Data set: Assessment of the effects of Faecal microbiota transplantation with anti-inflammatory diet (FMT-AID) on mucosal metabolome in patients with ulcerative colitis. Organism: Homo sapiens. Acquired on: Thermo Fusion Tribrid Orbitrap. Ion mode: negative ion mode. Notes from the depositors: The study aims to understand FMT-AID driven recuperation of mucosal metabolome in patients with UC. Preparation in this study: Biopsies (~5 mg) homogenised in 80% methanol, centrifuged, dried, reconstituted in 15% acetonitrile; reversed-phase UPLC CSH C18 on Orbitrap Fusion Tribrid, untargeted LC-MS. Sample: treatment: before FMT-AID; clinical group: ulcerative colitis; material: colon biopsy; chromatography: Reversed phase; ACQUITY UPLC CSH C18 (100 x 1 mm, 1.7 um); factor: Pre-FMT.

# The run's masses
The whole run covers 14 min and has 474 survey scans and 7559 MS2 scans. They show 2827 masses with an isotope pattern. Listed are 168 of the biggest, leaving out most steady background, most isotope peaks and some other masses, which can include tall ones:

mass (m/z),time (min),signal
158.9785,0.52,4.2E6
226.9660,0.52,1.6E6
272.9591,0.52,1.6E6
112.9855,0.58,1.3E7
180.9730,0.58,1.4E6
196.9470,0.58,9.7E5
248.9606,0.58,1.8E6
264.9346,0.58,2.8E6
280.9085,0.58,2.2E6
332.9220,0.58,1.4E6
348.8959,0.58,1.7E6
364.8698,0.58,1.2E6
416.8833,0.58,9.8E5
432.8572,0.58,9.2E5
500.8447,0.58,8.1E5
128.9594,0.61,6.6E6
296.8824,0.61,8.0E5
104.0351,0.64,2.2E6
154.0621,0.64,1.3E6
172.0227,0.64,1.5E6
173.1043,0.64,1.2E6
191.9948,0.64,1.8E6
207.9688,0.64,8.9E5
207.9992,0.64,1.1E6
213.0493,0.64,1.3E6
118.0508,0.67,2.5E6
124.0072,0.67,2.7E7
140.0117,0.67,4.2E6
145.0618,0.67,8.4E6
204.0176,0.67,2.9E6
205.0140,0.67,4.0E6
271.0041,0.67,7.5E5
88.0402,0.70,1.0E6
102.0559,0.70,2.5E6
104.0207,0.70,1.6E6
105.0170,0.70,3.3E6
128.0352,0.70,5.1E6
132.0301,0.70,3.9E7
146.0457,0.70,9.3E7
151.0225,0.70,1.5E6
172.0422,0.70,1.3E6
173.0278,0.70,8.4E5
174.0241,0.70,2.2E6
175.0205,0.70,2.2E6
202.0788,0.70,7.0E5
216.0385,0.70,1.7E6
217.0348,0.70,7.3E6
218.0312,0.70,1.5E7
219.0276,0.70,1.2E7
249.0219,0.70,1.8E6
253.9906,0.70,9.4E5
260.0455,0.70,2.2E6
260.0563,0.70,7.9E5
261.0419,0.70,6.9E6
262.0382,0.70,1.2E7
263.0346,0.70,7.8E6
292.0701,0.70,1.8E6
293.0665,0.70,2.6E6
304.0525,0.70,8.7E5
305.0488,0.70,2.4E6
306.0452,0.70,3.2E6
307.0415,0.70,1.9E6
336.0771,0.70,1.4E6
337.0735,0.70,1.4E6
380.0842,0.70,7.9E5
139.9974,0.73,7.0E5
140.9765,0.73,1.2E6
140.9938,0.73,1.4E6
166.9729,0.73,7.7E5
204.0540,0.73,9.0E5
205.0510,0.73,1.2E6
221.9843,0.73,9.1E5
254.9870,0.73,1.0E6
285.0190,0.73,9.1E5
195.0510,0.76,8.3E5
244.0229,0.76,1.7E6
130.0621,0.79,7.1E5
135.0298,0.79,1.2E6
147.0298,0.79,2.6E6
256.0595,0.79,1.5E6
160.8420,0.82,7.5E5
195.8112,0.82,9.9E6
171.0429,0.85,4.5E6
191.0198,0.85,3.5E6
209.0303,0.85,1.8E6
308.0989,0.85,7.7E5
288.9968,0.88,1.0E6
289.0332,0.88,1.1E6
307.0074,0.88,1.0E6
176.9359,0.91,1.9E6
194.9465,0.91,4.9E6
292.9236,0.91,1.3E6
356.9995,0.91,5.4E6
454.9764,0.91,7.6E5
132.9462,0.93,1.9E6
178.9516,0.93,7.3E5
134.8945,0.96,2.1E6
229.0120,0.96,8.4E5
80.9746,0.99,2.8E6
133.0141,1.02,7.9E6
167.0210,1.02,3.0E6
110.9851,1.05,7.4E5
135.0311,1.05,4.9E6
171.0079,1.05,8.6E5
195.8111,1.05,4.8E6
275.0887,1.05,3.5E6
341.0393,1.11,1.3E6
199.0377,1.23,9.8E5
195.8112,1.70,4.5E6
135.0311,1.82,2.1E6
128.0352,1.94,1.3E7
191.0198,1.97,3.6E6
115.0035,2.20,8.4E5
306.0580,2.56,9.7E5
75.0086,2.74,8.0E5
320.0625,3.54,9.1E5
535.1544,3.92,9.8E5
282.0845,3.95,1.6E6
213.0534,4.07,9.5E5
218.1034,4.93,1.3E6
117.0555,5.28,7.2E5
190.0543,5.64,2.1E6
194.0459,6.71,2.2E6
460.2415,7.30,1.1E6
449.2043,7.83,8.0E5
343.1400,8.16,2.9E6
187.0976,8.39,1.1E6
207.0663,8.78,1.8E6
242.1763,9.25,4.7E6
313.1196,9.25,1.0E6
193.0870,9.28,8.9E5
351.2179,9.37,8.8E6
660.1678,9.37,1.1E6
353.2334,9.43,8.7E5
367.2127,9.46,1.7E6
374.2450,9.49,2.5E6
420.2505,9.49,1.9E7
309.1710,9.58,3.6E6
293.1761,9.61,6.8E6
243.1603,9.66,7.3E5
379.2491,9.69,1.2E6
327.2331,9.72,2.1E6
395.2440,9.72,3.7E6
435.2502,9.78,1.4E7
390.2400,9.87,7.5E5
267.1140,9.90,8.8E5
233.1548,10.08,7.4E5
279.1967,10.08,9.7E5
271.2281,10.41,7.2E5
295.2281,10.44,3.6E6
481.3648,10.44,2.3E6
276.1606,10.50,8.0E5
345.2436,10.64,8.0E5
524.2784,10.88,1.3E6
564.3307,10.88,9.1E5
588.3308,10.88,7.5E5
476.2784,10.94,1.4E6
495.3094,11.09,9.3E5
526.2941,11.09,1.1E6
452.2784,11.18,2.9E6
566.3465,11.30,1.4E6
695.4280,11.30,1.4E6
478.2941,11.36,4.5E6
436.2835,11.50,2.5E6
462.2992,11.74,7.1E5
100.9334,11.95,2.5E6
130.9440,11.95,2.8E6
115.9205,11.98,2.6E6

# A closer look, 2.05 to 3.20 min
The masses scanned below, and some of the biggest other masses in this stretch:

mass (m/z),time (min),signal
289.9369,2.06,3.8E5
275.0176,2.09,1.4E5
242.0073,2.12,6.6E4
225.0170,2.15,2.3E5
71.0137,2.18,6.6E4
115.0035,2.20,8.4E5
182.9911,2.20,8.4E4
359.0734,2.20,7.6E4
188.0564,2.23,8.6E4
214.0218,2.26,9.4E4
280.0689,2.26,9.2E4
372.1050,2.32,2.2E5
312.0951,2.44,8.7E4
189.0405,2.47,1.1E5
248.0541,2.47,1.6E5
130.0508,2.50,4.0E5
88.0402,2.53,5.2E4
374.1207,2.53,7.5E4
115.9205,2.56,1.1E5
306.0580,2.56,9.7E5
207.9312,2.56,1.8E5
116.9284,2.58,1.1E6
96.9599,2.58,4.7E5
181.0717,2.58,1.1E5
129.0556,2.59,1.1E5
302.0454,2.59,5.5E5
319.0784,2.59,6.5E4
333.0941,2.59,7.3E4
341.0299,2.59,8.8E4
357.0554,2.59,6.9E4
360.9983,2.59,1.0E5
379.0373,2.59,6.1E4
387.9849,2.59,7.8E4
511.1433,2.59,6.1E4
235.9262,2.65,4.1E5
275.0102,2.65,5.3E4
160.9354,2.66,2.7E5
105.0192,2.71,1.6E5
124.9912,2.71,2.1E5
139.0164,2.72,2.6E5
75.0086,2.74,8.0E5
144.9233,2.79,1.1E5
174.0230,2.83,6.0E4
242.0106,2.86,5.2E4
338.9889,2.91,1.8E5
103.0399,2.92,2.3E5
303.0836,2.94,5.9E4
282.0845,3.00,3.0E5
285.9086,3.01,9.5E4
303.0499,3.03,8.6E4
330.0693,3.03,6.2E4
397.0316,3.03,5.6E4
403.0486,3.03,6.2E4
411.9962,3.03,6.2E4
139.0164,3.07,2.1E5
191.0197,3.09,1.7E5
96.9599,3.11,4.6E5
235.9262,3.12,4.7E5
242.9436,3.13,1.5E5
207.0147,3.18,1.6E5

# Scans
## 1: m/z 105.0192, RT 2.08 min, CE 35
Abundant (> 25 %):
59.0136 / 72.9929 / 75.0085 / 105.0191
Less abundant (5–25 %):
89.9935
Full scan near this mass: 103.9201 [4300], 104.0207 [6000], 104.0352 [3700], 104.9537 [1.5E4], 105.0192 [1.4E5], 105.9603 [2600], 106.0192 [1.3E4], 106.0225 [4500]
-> Ion formula C3H5O4-; adduct and structure open. (p = 0.99). Likely class: Organooxygen compounds.
Annotated peaks: 59.0136 C2H3O2-; 72.9929 C2HO3-; 75.0085 C2H3O3-; 105.0191 precursor

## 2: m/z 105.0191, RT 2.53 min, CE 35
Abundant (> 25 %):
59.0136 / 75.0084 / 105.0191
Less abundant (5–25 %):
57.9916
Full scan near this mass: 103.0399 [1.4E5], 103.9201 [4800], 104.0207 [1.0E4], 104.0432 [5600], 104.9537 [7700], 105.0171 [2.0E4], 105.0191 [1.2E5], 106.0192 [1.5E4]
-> Best ion formula, uncertain: C3H5O4-. (p = 0.76).
Annotated peaks: 59.0136 C2H3O2-; 75.0084 C2H3O3-; 105.0191 precursor

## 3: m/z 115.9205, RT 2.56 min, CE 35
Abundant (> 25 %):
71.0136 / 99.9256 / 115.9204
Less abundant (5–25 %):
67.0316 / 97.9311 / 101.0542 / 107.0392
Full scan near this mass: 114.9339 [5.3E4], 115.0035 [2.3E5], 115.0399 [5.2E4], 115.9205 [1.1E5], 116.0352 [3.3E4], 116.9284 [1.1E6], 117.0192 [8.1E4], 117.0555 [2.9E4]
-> Reads as inorganic or metal-containing ion. (p = 0.80)

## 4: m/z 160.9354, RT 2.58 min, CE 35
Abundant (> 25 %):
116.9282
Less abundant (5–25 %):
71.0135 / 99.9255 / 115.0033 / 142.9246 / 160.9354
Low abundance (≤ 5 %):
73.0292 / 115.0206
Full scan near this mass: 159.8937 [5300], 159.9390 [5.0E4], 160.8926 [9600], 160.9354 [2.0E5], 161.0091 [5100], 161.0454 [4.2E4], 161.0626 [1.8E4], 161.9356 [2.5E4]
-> Probably not a sample metabolite as such: iron adduct ion, FeCH3N3OS-. (p = 0.95)

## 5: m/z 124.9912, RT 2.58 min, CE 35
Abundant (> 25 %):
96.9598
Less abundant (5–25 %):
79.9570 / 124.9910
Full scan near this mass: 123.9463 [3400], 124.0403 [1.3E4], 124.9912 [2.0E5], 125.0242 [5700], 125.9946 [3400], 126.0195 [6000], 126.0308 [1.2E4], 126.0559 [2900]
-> Likely formula C2H6O4S ([M-H]-, ion C2H5O4S-). (p = 0.89).
Annotated peaks: 96.9598 HO4S-; 124.9910 precursor
Possible structures for C2H6O4S [M-H]- (probability): 0.22 Isethionic acid, O=S(=O)(O)CCO; 0.09 Ethyl sulfate, CCOS(=O)(=O)O; 0.69 not listed

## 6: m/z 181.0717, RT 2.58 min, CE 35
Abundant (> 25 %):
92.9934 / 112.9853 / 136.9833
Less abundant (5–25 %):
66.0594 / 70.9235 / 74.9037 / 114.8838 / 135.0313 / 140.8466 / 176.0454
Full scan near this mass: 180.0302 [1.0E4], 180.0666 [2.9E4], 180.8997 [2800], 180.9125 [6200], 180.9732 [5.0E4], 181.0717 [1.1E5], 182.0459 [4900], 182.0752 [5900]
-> Best ion formula, uncertain: C6H13O6-. Much of the strong signal is not assigned to this ion.

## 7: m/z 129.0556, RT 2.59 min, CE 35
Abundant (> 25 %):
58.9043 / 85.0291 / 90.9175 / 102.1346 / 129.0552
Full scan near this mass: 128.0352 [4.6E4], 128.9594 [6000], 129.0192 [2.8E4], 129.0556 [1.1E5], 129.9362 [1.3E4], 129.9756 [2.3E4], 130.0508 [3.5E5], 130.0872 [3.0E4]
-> Best ion formula, uncertain: C6H9O3-. Much of the strong signal is not assigned to this ion.

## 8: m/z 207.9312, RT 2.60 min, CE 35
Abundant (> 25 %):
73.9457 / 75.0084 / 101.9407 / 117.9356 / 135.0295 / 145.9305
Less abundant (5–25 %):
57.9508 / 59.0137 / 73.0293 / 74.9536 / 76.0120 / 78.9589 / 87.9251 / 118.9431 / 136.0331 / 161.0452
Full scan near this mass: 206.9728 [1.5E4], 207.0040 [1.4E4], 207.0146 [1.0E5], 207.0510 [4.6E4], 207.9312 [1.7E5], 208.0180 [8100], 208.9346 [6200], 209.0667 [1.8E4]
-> Probably not a sample metabolite as such: iron adduct ion, FeC3H4O7-. (p = 0.71)

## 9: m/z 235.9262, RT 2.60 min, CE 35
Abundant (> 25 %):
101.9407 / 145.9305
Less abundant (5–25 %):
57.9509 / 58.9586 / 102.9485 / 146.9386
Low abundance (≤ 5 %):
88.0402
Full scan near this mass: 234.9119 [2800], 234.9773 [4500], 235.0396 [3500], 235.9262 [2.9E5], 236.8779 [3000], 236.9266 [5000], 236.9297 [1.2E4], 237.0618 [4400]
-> Reads as inorganic or metal-containing ion. (p = 0.80)

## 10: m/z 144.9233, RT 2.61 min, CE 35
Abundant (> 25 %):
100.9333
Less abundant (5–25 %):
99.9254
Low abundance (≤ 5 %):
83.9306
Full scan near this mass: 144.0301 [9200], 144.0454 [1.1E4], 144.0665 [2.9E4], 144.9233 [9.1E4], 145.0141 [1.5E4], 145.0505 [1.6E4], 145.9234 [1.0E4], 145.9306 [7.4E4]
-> Reads as inorganic or metal-containing ion. (p = 0.80)

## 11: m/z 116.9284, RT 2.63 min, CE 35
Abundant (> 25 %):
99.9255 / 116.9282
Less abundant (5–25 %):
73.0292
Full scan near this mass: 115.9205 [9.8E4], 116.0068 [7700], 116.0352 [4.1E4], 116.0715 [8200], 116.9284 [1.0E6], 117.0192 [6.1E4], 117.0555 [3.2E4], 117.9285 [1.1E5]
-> Reads as inorganic or metal-containing ion. (p = 0.65)

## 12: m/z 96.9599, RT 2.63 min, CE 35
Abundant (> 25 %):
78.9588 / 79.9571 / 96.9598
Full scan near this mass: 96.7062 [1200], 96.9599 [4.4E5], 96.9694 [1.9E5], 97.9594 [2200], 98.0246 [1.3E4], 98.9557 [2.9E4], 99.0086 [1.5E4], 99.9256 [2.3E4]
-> Ion formula HO4S-; adduct and structure open. Possibly formed in the source. (p = 0.97)

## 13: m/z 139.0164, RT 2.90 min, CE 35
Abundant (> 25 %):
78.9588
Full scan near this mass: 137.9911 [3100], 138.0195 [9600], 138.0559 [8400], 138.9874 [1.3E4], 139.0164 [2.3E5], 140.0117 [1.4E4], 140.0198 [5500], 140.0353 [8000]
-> Likely formula C3H9O4P ([M-H]-, ion C3H8O4P-). (p = 0.92).
Annotated peaks: 78.9588 O3P-
Possible structures for C3H9O4P [M-H]- (probability): 0.42 Isopropyl dihydrogen phosphate, CC(C)OP(=O)(O)O; 0.06 propyl dihydrogen phosphate, CCCOP(=O)(O)O; 0.04 ethyl methyl hydrogen phosphate, CCOP(=O)(O)OC; 0.48 not listed

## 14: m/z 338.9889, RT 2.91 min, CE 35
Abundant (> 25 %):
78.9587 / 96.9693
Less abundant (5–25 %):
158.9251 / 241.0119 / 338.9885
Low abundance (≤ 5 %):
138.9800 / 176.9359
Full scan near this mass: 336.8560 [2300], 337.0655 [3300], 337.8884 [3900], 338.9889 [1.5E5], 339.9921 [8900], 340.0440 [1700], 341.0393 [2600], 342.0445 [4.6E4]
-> Likely formula C6H14O12P2 ([M-H]-, ion C6H13O12P2-). (p = 0.99). Likely class: Organooxygen compounds.
Annotated peaks: 78.9587 O3P-; 96.9693 H2O4P-; 241.0119 C6H10O8P-; 338.9885 precursor

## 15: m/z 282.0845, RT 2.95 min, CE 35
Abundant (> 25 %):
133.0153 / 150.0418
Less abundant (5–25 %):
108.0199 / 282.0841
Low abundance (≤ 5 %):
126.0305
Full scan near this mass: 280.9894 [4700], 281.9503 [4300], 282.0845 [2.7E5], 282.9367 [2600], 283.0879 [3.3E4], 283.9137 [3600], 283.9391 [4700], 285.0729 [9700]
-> [M-H]- of Guanosine (C10H13N5O5); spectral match. N=c1nc(O)c2ncn(C3OC(CO)C(O)C3O)c2[nH]1.
Annotated peaks: 108.0199 C4H2N3O-; 126.0305 C4H4N3O2-; 150.0418 C5H4N5O-; 282.0841 precursor

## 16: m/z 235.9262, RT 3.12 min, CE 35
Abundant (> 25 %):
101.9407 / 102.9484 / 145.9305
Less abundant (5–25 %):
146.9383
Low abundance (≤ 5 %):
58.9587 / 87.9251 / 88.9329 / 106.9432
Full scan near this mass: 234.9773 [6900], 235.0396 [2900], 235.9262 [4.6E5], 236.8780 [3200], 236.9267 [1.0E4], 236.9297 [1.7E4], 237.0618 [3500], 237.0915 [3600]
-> Reads as inorganic or metal-containing ion. (p = 0.80)

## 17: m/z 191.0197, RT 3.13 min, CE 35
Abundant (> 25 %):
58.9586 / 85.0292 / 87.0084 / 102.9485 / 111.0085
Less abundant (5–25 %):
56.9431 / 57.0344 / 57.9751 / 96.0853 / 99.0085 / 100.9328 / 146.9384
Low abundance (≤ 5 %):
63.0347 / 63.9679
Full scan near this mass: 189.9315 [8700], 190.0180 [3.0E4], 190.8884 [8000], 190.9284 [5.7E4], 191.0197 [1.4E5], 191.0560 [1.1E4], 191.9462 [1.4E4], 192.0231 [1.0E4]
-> Likely Citric acid, O=C(O)CC(O)(CC(=O)O)C(=O)O (C6H8O7, [M-H]-). (p = 0.86).
Annotated peaks: 57.0344 C3H5O-; 85.0292 C4H5O2-; 87.0084 C3H3O3-; 99.0085 C4H3O3-; 111.0085 C5H3O3-
Possible structures for C6H8O7 [M-H]- (probability): 0.86 Citric acid, O=C(O)CC(O)(CC(=O)O)C(=O)O; 0.14 not listed

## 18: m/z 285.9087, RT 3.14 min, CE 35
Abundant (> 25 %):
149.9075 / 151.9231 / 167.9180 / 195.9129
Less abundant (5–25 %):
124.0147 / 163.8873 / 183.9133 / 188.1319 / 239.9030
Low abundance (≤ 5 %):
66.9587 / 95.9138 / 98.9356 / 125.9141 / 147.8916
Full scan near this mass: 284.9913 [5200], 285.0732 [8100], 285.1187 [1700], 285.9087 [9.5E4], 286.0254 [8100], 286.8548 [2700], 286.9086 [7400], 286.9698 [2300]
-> Reads as inorganic or metal-containing ion. (p = 0.80)

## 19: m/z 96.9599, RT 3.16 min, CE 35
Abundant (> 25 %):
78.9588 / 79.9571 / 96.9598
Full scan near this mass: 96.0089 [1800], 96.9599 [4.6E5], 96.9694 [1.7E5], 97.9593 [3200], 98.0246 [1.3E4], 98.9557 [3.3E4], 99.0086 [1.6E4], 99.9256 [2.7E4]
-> Best ion formula, uncertain: HO4S-. Possibly formed in the source. (p = 0.75)

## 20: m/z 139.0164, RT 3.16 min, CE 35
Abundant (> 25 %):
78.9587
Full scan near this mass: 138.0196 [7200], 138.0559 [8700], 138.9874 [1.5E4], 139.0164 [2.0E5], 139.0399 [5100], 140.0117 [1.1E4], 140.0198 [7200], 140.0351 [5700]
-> Likely formula C3H9O4P ([M-H]-, ion C3H8O4P-). A better scan would help confirm this. (p = 0.76).
Annotated peaks: 78.9587 O3P-
Possible structures for C3H9O4P [M-H]- (probability): 0.33 Isopropyl dihydrogen phosphate, CC(C)OP(=O)(O)O; 0.06 propyl dihydrogen phosphate, CCCOP(=O)(O)O; 0.05 ethyl methyl hydrogen phosphate, CCOP(=O)(O)OC; 0.56 not listed

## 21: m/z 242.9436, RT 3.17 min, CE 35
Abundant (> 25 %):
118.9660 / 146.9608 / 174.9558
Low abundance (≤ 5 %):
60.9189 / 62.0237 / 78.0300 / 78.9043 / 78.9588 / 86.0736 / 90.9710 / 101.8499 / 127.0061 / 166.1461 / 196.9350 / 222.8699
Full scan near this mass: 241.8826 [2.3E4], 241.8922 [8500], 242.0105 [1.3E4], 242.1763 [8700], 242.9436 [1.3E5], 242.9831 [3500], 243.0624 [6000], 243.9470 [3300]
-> Reads as inorganic or metal-containing ion. (p = 0.80)

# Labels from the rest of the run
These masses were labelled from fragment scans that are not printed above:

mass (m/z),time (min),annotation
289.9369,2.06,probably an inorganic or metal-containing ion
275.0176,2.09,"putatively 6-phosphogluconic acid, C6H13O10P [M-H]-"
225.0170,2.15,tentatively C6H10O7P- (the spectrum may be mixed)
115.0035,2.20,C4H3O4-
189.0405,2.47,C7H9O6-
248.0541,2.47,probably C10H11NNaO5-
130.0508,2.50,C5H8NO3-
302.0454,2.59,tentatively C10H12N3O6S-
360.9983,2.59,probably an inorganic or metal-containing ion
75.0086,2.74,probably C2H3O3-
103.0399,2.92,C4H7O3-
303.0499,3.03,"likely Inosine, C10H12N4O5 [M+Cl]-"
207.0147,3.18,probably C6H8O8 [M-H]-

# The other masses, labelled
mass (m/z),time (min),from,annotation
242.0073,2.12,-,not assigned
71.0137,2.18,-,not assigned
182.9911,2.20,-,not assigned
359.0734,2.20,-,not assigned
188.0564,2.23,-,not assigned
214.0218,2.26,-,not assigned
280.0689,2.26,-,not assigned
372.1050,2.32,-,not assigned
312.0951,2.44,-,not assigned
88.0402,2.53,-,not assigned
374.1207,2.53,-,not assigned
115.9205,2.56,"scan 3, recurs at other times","probably an inorganic or metal-containing ion (perhaps background, or a peak's tail)"
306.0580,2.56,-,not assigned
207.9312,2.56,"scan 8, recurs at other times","probably an iron adduct ion (perhaps background, or a peak's tail)"
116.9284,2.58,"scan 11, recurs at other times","probably an inorganic or metal-containing ion (perhaps background, or a peak's tail)"
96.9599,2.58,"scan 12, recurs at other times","probably HO4S- (perhaps background, or a peak's tail)"
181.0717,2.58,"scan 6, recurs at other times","tentatively C6H13O6- (the spectrum may be mixed) (perhaps background, or a peak's tail)"
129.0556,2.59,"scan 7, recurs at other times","tentatively C6H9O3- (the spectrum may be mixed) (perhaps background, or a peak's tail)"
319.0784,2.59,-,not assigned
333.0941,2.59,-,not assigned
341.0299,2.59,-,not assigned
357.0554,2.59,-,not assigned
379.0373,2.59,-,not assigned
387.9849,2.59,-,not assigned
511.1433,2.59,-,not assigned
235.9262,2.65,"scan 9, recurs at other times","probably an inorganic or metal-containing ion (perhaps background, or a peak's tail)"
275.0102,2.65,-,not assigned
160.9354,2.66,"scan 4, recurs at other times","probably an iron adduct ion (perhaps background, or a peak's tail)"
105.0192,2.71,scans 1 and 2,C3H5O4-
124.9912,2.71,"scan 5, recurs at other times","probably C2H6O4S [M-H]- (perhaps background, or a peak's tail)"
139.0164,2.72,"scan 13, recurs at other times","probably C3H9O4P [M-H]- (perhaps background, or a peak's tail)"
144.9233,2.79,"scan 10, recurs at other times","probably an inorganic or metal-containing ion (perhaps background, or a peak's tail)"
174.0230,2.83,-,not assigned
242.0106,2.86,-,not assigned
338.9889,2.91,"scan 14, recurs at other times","probably C6H14O12P2 [M-H]- (perhaps background, or a peak's tail)"
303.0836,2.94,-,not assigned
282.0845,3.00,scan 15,"putatively Guanosine, C10H13N5O5 [M-H]-"
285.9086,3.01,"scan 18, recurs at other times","probably an inorganic or metal-containing ion (perhaps background, or a peak's tail)"
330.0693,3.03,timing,probably [M+NO3]- of the molecule that gives 303.0499 (likely Inosine)
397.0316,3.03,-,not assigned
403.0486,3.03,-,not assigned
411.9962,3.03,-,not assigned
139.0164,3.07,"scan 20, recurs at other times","probably C3H9O4P [M-H]- (perhaps background, or a peak's tail)"
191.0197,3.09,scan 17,"likely Citric acid, C6H8O7 [M-H]-"
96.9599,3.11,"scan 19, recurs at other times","tentatively HO4S- (perhaps background, or a peak's tail)"
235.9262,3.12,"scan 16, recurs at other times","probably an inorganic or metal-containing ion (perhaps background, or a peak's tail)"
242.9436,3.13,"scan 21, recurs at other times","probably an inorganic or metal-containing ion (perhaps background, or a peak's tail)"

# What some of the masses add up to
- At 3.03 min, 2 masses probably come from one molecule, likely Inosine (C10H12N4O5): 303.0499 [M+Cl]- and 330.0693 [M+NO3]-.